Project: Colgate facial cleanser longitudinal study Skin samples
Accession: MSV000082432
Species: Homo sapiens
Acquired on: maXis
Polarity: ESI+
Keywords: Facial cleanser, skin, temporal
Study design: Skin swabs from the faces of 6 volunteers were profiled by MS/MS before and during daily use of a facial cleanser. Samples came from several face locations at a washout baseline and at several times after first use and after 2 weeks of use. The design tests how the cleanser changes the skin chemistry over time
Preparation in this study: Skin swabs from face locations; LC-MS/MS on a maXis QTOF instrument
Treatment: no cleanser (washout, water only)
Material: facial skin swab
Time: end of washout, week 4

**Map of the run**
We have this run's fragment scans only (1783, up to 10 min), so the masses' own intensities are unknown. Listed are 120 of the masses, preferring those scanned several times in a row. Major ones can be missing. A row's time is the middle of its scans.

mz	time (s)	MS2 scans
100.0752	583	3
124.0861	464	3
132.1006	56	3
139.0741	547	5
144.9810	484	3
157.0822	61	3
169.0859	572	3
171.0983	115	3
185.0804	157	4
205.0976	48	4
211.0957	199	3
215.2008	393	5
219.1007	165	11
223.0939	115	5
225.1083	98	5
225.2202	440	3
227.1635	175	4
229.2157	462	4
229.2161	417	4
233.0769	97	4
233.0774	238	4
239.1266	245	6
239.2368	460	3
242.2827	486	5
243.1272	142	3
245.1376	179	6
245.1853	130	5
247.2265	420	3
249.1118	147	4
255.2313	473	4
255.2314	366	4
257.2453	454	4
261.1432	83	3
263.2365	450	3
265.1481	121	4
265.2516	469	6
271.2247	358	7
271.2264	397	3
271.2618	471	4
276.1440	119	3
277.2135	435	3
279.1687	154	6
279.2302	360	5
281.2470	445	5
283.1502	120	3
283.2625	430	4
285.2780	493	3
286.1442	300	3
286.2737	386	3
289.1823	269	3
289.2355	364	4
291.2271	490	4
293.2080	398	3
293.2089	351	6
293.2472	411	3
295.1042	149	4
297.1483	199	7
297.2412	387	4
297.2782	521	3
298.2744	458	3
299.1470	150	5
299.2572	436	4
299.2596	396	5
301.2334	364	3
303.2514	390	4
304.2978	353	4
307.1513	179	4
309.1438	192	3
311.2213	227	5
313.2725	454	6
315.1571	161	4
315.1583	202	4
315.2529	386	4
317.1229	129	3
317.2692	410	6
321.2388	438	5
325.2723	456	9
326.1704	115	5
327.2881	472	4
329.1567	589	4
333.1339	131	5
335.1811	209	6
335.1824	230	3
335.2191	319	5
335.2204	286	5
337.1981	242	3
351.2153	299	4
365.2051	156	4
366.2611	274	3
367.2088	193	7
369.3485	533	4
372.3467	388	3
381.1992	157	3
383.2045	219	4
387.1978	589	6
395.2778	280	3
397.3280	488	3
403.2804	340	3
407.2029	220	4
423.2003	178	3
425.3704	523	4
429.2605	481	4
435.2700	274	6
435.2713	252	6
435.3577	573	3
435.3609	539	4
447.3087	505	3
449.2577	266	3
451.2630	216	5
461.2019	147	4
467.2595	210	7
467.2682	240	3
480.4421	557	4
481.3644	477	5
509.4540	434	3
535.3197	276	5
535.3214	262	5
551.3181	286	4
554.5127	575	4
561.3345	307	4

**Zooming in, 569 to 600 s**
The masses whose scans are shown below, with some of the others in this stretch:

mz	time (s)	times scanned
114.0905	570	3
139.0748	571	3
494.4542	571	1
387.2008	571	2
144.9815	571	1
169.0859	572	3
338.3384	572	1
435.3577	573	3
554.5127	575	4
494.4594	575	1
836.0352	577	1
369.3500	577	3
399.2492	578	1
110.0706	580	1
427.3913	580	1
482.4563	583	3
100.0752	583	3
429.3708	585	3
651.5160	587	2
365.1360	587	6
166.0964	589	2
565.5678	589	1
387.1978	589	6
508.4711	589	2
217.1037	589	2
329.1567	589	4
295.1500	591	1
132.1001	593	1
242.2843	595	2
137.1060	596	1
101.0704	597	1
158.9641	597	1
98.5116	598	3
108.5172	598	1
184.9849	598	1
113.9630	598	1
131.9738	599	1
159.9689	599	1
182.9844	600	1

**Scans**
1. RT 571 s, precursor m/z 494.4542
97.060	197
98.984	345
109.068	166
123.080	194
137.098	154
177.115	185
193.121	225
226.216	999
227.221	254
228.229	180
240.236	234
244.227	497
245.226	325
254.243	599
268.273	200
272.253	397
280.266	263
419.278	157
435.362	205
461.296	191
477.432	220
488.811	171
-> Tentative composition C31H60NO3+. This scan alone may not settle the call. Much of the strong signal is not assigned to this ion.

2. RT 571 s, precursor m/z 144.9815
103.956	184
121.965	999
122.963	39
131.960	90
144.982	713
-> Reads as inorganic or metal-containing ion. Estimated probability 0.80.

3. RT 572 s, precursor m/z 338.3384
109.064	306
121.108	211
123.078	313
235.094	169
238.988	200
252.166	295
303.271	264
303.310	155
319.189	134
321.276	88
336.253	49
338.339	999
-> Tentative composition C22H44NO+. This scan alone may not settle the call.

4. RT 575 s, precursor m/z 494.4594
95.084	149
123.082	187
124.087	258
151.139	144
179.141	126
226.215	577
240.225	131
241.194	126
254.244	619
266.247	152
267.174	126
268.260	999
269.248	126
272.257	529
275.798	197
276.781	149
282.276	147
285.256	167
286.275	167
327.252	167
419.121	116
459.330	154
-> Tentative composition C31H60NO3+. This scan alone may not settle the call. Much of the strong signal is not assigned to this ion.

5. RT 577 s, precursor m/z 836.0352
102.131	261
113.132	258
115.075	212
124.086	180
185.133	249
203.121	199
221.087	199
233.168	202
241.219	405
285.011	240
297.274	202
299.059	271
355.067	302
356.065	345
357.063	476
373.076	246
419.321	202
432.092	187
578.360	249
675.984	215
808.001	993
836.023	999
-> Neutral losses: C2H4 to 808.001. Low-mass fragments fit 113.132 C8H17+.

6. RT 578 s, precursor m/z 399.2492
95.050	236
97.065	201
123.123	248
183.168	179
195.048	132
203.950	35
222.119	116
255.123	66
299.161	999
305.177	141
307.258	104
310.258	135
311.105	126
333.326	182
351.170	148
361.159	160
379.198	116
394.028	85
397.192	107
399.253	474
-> Tentatively Tri(butoxyethyl)phosphate, CCCCOCCOP(=O)(OCCOCCCC)OCCOCCCC or a related isomer (C18H39O7P, [M+H]+).

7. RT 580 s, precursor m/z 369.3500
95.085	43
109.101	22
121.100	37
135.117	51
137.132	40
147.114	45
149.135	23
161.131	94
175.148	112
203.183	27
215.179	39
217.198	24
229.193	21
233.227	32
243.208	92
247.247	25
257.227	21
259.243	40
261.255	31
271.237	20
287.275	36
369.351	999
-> [M+H-H2O]+ of C27H46O; best candidate, uncertain: Cholesterol, CC(C)CCCC(C)C1CCC2C3CC=C4CC(O)CCC4(C)C3CCC12C. Estimated probability 0.59.
Assigned peaks: m/z 95.085 C7H11+; m/z 109.101 C8H13+; m/z 121.100 C9H13+; m/z 135.117 C10H15+; m/z 137.132 C10H17+; m/z 161.131 C12H17+; m/z 175.148 C13H19+ (C14H26 lost); m/z 215.179 C16H23+ (C11H22 lost); m/z 229.193 C17H25+ (C10H20 lost); m/z 233.227 C17H29+ (C10H16 lost); m/z 257.227 C19H29+ (C8H16 lost); m/z 259.243 C19H31+ (C8H14 lost); m/z 261.255 C19H33+ (C8H12 lost); m/z 369.351 C27H45+ (precursor)
Chance of each structure for C27H46O [M+H-H2O]+: Cholesterol, CC(C)CCCC(C)C1CCC2C3CC=C4CC(O)CCC4(C)C3CCC12C 59%; something else 41%

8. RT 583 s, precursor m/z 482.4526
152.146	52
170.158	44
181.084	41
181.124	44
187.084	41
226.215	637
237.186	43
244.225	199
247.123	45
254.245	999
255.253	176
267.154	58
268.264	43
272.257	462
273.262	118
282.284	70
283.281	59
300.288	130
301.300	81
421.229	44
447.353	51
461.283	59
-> Likely formula C30H59NO3 ([M+H]+, ion C30H60NO3+). Estimated probability 0.87. Likely class: Fatty Acyls. This scan alone may not settle the call.
Assigned peaks: m/z 226.215 C14H28NO+; m/z 237.186 C15H25O2+; m/z 244.225 C14H30NO2+; m/z 254.245 C16H32NO+; m/z 268.264 C17H34NO+; m/z 272.257 C16H34NO2+; m/z 300.288 C18H38NO2+ (C12H22O lost)

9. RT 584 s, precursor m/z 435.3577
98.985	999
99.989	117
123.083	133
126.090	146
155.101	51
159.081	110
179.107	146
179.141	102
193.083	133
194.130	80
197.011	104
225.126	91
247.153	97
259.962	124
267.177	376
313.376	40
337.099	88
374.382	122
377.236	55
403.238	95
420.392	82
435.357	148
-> Likely formula C24H51O4P ([M+H]+, ion C24H52O4P+).

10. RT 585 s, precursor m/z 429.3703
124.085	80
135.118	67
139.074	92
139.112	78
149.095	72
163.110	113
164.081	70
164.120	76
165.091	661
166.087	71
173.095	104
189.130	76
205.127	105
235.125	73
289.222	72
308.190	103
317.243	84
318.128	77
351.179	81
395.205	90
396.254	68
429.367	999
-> Ranked ion formulas (unconfirmed): C29H49O2+, score 0.30.

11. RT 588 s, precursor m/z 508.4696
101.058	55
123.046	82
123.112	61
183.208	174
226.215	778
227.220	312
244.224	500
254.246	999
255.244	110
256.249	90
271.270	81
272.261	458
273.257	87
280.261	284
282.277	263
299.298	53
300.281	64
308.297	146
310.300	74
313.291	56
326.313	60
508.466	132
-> Likely the lipid Cer 32:2;O2 (C32H61NO3, [M+H]+). Estimated probability 0.87.
Assigned peaks: m/z 226.215 C14H28NO+; m/z 254.246 C16H32NO+; m/z 273.257 C20H33+; m/z 280.261 C18H34NO+; m/z 282.277 C18H36NO+; m/z 308.297 C20H38NO+; m/z 508.466 C32H62NO3+ (precursor)

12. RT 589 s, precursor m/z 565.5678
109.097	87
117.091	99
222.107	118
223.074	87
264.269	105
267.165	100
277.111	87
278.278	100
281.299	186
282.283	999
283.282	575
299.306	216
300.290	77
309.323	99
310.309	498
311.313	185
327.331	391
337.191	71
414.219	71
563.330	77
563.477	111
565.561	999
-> Ion formula C36H73N2O2+; adduct and structure open. This scan alone may not settle the call. Much of the strong signal is not assigned to this ion.

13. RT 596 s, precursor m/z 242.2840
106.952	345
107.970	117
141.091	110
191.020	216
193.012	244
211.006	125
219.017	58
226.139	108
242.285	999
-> Tentative composition C16H36N+.

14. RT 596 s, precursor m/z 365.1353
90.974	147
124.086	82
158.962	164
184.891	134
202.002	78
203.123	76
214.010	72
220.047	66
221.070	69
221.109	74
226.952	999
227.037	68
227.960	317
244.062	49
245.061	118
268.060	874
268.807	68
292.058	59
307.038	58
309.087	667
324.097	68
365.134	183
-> Tentative composition C20H22NaO5+. This ion alone may not settle the call. Much of the strong signal is not assigned to this ion.

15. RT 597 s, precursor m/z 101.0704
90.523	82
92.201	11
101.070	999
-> Tentative composition C4H9N2O+. This scan alone may not settle the call.

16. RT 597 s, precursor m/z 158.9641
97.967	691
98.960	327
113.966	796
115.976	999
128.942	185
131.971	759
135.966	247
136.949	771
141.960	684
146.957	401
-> Reads as salt cluster ion. This scan alone may not settle the call. Estimated probability 0.76.

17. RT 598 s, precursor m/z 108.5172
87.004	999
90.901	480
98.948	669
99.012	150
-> Reads as inorganic or metal-containing ion. This scan alone may not settle the call. Estimated probability 0.77.

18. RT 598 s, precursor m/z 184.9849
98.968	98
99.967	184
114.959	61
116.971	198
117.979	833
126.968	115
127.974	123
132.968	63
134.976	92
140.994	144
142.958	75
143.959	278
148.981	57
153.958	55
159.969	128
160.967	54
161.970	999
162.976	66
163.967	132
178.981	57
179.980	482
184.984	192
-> Reads as inorganic or metal-containing ion. Estimated probability 0.80.

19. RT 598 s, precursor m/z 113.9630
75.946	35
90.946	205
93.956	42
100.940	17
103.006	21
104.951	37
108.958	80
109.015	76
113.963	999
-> Reads as inorganic or metal-containing ion. Estimated probability 0.80.

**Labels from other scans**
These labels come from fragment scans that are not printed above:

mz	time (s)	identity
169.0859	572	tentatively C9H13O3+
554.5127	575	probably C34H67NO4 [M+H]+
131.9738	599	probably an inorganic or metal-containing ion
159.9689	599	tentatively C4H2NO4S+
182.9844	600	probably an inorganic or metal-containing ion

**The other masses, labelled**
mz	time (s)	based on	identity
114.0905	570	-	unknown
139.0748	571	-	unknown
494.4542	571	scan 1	tentatively C31H60NO3+ (the spectrum may be mixed)
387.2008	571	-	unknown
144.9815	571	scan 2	probably an inorganic or metal-containing ion
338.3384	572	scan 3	tentatively C22H44NO+
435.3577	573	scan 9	probably C24H51O4P [M+H]+
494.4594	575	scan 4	tentatively C31H60NO3+ (the spectrum may be mixed)
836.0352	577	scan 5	unknown
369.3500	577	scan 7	tentatively Cholesterol, C27H46O [M+H-H2O]+
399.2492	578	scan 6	tentatively Tri(butoxyethyl)phosphate or an isomer, C18H39O7P [M+H]+, usually a lab contaminant
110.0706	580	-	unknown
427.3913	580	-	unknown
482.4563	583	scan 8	probably C30H59NO3 [M+H]+
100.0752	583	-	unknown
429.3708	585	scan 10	unknown
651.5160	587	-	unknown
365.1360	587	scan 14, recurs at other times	tentatively C20H22NaO5+ (the spectrum may be mixed) (perhaps background, or a peak's tail)
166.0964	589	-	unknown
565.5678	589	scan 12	probably C36H73N2O2+ (the spectrum may be mixed)
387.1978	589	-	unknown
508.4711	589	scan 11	likely Cer 32:2;O2, C32H61NO3 [M+H]+
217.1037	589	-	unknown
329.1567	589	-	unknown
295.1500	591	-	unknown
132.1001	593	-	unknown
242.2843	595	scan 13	tentatively C16H36N+
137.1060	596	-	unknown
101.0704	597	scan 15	tentatively C4H9N2O+
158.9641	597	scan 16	probably a salt cluster ion
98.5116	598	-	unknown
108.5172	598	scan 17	probably an inorganic or metal-containing ion
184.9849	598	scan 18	probably an inorganic or metal-containing ion
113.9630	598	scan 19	probably an inorganic or metal-containing ion